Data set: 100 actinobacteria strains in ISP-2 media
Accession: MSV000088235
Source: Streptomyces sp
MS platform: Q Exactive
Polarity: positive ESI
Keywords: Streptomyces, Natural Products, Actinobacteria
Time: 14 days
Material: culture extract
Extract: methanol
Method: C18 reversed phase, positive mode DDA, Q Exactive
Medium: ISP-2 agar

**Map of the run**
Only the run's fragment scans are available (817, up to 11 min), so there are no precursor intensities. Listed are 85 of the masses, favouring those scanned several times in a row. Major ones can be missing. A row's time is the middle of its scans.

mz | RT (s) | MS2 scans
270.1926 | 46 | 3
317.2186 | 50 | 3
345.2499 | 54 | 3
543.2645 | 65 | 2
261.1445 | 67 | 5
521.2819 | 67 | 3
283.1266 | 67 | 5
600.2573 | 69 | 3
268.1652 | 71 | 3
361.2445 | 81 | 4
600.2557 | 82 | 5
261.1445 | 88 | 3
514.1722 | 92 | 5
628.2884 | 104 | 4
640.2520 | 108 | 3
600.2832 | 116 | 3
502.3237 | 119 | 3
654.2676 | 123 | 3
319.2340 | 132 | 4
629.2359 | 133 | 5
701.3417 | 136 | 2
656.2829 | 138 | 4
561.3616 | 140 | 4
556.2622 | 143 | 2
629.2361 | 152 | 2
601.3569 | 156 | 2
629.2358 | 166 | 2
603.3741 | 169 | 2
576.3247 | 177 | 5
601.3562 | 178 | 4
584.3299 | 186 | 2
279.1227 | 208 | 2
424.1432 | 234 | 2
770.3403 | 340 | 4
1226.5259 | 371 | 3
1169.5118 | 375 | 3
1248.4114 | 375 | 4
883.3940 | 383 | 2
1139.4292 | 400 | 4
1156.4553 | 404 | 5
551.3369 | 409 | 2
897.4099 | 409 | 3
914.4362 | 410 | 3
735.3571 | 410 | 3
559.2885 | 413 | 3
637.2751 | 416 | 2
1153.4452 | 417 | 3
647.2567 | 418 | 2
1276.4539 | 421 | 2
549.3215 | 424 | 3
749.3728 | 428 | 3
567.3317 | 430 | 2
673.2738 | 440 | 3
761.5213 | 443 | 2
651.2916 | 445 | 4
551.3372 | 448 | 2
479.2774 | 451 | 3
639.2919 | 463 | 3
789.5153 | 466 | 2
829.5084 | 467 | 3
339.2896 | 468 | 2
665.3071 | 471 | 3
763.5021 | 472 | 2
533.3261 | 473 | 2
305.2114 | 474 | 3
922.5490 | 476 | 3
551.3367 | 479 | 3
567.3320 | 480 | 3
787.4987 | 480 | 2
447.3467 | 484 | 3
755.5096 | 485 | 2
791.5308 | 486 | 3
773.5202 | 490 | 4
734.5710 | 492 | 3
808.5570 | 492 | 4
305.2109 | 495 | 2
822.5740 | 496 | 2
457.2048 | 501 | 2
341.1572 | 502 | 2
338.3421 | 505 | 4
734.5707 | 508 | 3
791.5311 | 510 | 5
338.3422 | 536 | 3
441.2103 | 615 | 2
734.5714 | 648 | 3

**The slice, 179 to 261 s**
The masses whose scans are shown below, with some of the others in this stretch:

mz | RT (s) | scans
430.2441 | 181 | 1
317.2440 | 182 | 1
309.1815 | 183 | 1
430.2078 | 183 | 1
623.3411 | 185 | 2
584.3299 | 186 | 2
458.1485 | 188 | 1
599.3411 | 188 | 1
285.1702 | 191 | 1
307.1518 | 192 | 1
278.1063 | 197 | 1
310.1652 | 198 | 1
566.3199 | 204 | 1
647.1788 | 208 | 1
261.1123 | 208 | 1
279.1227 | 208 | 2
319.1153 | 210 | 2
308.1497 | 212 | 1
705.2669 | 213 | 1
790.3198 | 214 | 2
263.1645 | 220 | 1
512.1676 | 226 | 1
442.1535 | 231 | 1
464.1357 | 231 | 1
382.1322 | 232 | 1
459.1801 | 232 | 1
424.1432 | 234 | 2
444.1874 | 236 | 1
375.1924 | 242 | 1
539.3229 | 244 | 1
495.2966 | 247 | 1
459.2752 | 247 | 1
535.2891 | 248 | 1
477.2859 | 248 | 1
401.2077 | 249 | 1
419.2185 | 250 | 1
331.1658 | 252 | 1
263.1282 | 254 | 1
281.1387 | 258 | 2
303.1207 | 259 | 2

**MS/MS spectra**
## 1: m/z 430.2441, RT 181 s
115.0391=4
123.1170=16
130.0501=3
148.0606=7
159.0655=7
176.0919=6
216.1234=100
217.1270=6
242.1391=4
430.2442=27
[M+H]+ of C21H35NO8, probably COC(=O)CCC(=O)OCCN1C(C)(C)CC(OC(=O)CCC(=O)OC)CC1(C)C. Estimated probability 0.77. Likely class: Carboxylic acids and derivatives.
Peak formulas, by exact mass: 430.2442 = C21H36NO8+ precursor; 216.1234 = C10H18NO4+; 176.0919 = C7H14NO4+; 159.0655 = C7H11O4+ (*CCOC(=O)CCC(=O)OC); 148.0606 = C5H10NO4+; 123.1170 = C9H15+
Ranked candidates for C21H35NO8 [M+H]+: 77% COC(=O)CCC(=O)OCCN1C(C)(C)CC(OC(=O)CCC(=O)OC)CC1(C)C; 23% not listed

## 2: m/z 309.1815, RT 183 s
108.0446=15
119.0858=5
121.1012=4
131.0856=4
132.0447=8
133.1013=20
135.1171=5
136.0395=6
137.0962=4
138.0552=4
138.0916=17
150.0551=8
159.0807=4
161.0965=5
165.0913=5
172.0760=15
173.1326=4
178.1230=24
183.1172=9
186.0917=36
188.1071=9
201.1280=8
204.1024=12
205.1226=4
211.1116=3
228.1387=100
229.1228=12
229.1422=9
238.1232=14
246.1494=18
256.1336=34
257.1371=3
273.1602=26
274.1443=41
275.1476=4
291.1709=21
Tentative composition C16H25N2O4+. Estimated probability 0.84.
Peak formulas, by exact mass: 291.1709 = C16H23N2O3+ loss of H2O; 274.1443 = C16H20NO3+ loss of H2O + NH3; 273.1602 = C16H21N2O2+ loss of 2 H2O; 256.1336 = C16H18NO2+ loss of 2 H2O + NH3; 246.1494 = C15H20NO2+ loss of CH5NO2; 238.1232 = C16H16NO+; 229.1228 = C15H17O2+; 228.1387 = C15H18NO+; 205.1226 = C13H17O2+; 204.1024 = C12H14NO2+; 201.1280 = C14H17O+; 188.1071 = C12H14NO+; 183.1172 = C14H15+; 178.1230 = C11H16NO+; 165.0913 = C10H13O2+; 161.0965 = C11H13O+; 159.0807 = C11H11O+; 150.0551 = C8H8NO2+; 138.0916 = C8H12NO+; 138.0552 = C7H8NO2+; 136.0395 = C7H6NO2+; 135.1171 = C10H15+; 133.1013 = C10H13+; 132.0447 = C8H6NO+; 121.1012 = C9H13+; 119.0858 = C9H11+; 108.0446 = C6H6NO+

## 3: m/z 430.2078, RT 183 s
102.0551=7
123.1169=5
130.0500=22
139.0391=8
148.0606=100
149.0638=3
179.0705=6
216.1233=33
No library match. Ranked ion formulas (unconfirmed): C20H32NO9+ 0.89; C21H36NO4S2+ 0.08. Assuming C20H32NO9+: fragment formulas: 216.1233 C10H18NO4+, 179.0705 C10H11O3+, 139.0391 C7H7O3+, 123.1169 C9H15+.

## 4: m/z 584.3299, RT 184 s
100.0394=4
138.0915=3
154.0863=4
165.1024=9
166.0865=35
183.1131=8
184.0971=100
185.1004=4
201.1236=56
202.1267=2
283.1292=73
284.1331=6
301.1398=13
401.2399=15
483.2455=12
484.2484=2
Ion C27H46N5O9+, likely [M+H]+ of C27H45N5O9; structure open. Estimated probability 0.78.
Peak formulas, by exact mass: 483.2455 = C22H35N4O8+; 401.2399 = C18H33N4O6+; 301.1398 = C13H21N2O6+; 283.1292 = C13H19N2O5+; 201.1236 = C9H17N2O3+; 184.0971 = C9H14NO3+; 183.1131 = C9H15N2O2+; 166.0865 = C9H12NO2+; 165.1024 = C9H13N2O+; 100.0394 = C4H6NO2+

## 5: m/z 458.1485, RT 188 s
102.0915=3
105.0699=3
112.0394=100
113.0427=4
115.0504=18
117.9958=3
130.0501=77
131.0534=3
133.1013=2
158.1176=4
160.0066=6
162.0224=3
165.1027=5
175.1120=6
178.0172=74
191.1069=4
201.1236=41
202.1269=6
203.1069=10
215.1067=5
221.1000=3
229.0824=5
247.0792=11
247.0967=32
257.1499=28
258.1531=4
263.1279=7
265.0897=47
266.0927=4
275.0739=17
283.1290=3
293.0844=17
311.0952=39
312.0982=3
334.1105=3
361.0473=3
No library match. No formula scored well. By mass alone: 165.1027 C9H13N2O+, 130.0501 C5H8NO3+, 115.0504 C4H7N2O2+, 112.0394 C5H6NO2+.

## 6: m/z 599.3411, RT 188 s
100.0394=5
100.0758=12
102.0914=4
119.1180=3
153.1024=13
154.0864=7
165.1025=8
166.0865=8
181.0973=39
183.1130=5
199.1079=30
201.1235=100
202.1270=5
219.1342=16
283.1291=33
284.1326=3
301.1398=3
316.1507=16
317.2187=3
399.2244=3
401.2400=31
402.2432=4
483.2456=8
Ion C27H47N6O9+, likely [M+H]+ of C27H46N6O9; structure open. Estimated probability 0.88. Likely class: Macrolactams.
Peak formulas, by exact mass: 483.2456 = C22H35N4O8+; 401.2400 = C18H33N4O6+; 316.1507 = C13H22N3O6+; 283.1291 = C13H19N2O5+; 219.1342 = C9H19N2O4+; 201.1235 = C9H17N2O3+; 199.1079 = C9H15N2O3+; 183.1130 = C9H15N2O2+; 181.0973 = C9H13N2O2+; 166.0865 = C9H12NO2+; 165.1025 = C9H13N2O+; 154.0864 = C8H12NO2+; 153.1024 = C8H13N2O+; 102.0914 = C5H12NO+; 100.0758 = C5H10NO+; 100.0394 = C4H6NO2+
Ranked candidates for C27H46N6O9 [M+H]+: 15% O=C1CCC(=O)N(O)CCCCCNC(=O)CCC(=O)N(O)CCCCCNC(=O)CCC(=O)N(O)CCCC=CN1 (in silico); 85% not listed

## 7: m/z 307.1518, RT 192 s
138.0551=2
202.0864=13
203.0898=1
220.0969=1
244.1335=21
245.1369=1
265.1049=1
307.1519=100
Ion formula C15H24NaO5+; adduct and structure open. Another ion of the same compound would help confirm this.

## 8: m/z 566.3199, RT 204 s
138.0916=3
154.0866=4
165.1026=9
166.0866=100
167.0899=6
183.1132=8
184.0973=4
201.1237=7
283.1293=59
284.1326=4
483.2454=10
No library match. Ranked ion formulas (unconfirmed): C25H49N3O9P+ 0.17; C27H44N5O8+ 0.10. By mass alone: 165.1026 C9H13N2O+.

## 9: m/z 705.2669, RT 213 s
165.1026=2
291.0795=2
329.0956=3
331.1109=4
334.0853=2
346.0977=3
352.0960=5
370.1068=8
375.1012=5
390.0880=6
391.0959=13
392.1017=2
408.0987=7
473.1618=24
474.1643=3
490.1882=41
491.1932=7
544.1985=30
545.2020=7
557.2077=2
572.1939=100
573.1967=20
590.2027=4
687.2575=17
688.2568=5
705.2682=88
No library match. Ranked ion formulas (unconfirmed): C37H41N2O12+ 0.31. Losses from the precursor: H2O to 687.2575.

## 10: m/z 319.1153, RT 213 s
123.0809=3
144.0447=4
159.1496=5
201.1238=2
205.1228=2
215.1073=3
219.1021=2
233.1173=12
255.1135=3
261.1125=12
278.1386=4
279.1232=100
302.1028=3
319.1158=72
Tentative composition C15H20NaO6+. Another ion of the same compound would help confirm this. Estimated probability 0.80.
Peak formulas, by exact mass: 319.1158 = C15H20NaO6+ precursor; 279.1232 = C15H19O5+ loss of HNaO; 261.1125 = C15H17O4+; 233.1173 = C14H17O3+ loss of CH3NaO3

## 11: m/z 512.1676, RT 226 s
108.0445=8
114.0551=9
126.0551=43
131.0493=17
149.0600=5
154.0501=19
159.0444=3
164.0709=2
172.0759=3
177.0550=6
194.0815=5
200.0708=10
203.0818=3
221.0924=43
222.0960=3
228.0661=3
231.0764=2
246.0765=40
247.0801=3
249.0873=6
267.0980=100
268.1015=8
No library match. No formula scored well. By mass alone: 154.0501 C7H8NO3+, 126.0551 C6H8NO2+, 114.0551 C5H8NO2+, 108.0445 C6H6NO+.

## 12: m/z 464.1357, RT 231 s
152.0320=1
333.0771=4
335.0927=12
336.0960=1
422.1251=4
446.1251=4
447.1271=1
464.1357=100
Ion C20H27NNaO8S+, likely [M+Na]+ of C20H27NO8S; structure open. Another ion of the same compound would help confirm this. Estimated probability 0.90.
Peak formulas, by exact mass: 464.1357 = C20H27NNaO8S+ precursor; 446.1251 = C20H25NNaO7S+ loss of H2O; 422.1251 = C18H25NNaO7S+ loss of C2H2O; 335.0927 = C15H20NaO5S+; 333.0771 = C15H18NaO5S+; 152.0320 = C5H7NNaO3+

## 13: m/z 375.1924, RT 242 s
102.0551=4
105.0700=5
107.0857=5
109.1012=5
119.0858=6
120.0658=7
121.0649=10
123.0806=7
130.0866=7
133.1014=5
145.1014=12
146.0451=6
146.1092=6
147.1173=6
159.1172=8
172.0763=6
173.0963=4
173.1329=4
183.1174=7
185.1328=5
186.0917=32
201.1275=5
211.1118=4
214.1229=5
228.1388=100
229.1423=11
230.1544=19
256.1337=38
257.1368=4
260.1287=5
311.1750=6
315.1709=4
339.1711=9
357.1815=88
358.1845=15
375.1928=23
Ion C20H27N2O5+, likely [M+H]+ of C20H26N2O5; structure open. Estimated probability 0.83.
Peak formulas, by exact mass: 375.1928 = C20H27N2O5+ precursor; 357.1815 = C20H25N2O4+ loss of H2O; 339.1711 = C20H23N2O3+ loss of 2 H2O; 315.1709 = C18H23N2O3+ loss of C2H4O2; 311.1750 = C19H23N2O2+ loss of CH2O2 + H2O; 260.1287 = C15H18NO3+; 256.1337 = C16H18NO2+; 230.1544 = C15H20NO+; 228.1388 = C15H18NO+; 214.1229 = C14H16NO+; 211.1118 = C15H15O+; 201.1275 = C14H17O+; 186.0917 = C12H12NO+; 185.1328 = C14H17+; 183.1174 = C14H15+; 173.0963 = C12H13O+; 172.0763 = C11H10NO+; 159.1172 = C12H15+; 147.1173 = C11H15+; 146.0451 = C5H8NO4+; 145.1014 = C11H13+; 133.1014 = C10H13+; 130.0866 = C6H12NO2+; 121.0649 = C8H9O+; 120.0658 = C4H10NO3+; 119.0858 = C9H11+; 109.1012 = C8H13+; 107.0857 = C8H11+; 105.0700 = C8H9+; 102.0551 = C4H8NO2+

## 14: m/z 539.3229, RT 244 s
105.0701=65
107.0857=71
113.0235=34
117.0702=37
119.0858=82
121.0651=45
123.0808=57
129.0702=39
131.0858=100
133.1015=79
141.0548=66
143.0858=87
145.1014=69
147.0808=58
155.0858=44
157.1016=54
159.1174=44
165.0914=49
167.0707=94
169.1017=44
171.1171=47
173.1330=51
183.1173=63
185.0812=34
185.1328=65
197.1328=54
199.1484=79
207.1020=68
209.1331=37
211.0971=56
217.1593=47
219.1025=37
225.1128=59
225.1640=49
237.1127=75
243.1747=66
Tentative composition C29H47O9+. Estimated probability 0.56.
Peak formulas, by exact mass: 243.1747 = C17H23O+; 237.1127 = C13H17O4+; 225.1640 = C17H21+; 225.1128 = C12H17O4+; 219.1025 = C13H15O3+; 217.1593 = C15H21O+; 211.0971 = C11H15O4+; 209.1331 = C16H17+; 207.1020 = C12H15O3+; 199.1484 = C15H19+; 197.1328 = C15H17+; 185.1328 = C14H17+; 185.0812 = C9H13O4+; 183.1173 = C14H15+; 173.1330 = C13H17+; 171.1171 = C13H15+; 169.1017 = C13H13+; 167.0707 = C9H11O3+; 165.0914 = C10H13O2+; 159.1174 = C12H15+; 157.1016 = C12H13+; 155.0858 = C12H11+; 147.0808 = C10H11O+; 145.1014 = C11H13+; 143.0858 = C11H11+; 141.0548 = C7H9O3+; 133.1015 = C10H13+; 131.0858 = C10H11+; 129.0702 = C10H9+; 121.0651 = C8H9O+; 119.0858 = C9H11+; 117.0702 = C9H9+; 113.0235 = C5H5O3+; 107.0857 = C8H11+; 105.0701 = C8H9+

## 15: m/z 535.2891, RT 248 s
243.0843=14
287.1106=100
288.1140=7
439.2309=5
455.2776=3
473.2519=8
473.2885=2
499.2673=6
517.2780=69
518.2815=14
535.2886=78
Tentative composition C28H40N4NaO5+. Another ion of the same compound would help confirm this. Estimated probability 0.71.
Peak formulas, by exact mass: 535.2886 = C28H40N4NaO5+ precursor; 517.2780 = C28H38N4NaO4+ loss of H2O; 473.2519 = C26H34N4NaO3+ loss of C2H6O2; 439.2309 = C22H32N4NaO4+ loss of C6H8O; 287.1106 = C12H16N4NaO3+; 243.0843 = C9H13N3O5+•

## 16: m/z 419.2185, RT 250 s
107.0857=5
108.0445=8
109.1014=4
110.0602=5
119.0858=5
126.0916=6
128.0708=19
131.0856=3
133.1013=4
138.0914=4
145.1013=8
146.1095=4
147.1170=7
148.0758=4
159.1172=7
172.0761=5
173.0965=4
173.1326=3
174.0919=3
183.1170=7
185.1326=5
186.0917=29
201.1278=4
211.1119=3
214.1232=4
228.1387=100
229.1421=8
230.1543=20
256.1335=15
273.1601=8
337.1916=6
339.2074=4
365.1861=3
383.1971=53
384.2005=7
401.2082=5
Ion C22H31N2O6+, likely [M+H]+ of C22H30N2O6; structure open. Estimated probability 0.71.
Peak formulas, by exact mass: 401.2082 = C22H29N2O5+ loss of H2O; 383.1971 = C22H27N2O4+ loss of 2 H2O; 339.2074 = C21H27N2O2+ loss of CH4O4; 337.1916 = C21H25N2O2+; 273.1601 = C16H21N2O2+; 256.1335 = C16H18NO2+; 230.1543 = C15H20NO+; 228.1387 = C15H18NO+; 186.0917 = C12H12NO+; 185.1326 = C14H17+; 183.1170 = C14H15+; 173.0965 = C12H13O+; 172.0761 = C11H10NO+; 159.1172 = C12H15+; 148.0758 = C9H10NO+; 147.1170 = C11H15+; 145.1013 = C11H13+; 138.0914 = C8H12NO+; 128.0708 = C6H10NO2+; 126.0916 = C7H12NO+; 119.0858 = C9H11+; 110.0602 = C6H8NO+; 108.0445 = C6H6NO+; 107.0857 = C8H11+

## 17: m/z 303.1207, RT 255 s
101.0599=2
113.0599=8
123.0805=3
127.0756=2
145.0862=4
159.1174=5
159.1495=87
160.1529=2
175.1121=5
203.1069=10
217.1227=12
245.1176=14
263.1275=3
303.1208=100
Tentative composition C15H20NaO5+.

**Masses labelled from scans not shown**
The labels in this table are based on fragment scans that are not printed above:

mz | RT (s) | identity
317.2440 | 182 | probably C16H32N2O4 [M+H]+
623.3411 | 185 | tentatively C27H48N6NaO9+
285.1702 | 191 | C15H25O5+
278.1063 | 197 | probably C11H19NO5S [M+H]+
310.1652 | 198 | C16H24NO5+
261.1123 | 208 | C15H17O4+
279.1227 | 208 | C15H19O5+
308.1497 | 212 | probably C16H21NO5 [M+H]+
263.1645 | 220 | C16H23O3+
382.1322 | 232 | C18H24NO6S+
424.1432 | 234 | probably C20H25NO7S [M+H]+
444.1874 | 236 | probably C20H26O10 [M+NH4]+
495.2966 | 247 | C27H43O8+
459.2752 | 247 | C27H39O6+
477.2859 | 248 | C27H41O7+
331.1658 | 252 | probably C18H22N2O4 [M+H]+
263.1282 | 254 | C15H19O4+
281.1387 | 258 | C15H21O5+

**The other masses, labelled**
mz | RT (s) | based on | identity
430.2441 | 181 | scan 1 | likely COC(=O)CCC(=O)OCCN1C(C)(C)CC(OC(=O)CCC(=O)OC)CC1(C)C, C21H35NO8 [M+H]+, usually a lab contaminant
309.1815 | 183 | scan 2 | tentatively C16H25N2O4+
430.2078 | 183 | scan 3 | no label
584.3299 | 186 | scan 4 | probably C27H45N5O9 [M+H]+
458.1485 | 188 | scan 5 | no label
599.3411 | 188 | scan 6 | probably C27H46N6O9 [M+H]+
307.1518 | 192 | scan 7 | probably C15H24NaO5+
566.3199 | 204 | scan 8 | no label
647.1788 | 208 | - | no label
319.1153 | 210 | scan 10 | tentatively C15H20NaO6+
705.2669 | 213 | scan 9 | no label
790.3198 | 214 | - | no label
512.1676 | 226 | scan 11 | no label
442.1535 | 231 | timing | probably [M+H]+ of the molecule that gives 464.1357 (C20H27NO8S)
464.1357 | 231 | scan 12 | probably C20H27NO8S [M+Na]+
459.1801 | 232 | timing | probably [M+NH4]+ of the molecule that gives 464.1357 (C20H27NO8S)
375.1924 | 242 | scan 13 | probably C20H26N2O5 [M+H]+
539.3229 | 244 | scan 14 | tentatively C29H47O9+
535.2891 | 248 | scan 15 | tentatively C28H40N4NaO5+
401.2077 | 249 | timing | probably [M+H-H2O]+ of the molecule that gives 419.2185 (C22H30N2O6)
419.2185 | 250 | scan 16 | probably C22H30N2O6 [M+H]+
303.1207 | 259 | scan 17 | tentatively C15H20NaO5+

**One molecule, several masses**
- At 231 s, 3 masses probably come from one molecule, C20H27NO8S: 464.1357 [M+Na]+, 442.1535 [M+H]+ and 459.1801 [M+NH4]+.
- At 250 s, 2 masses probably come from one molecule, C22H30N2O6: 419.2185 [M+H]+ and 401.2077 [M+H-H2O]+.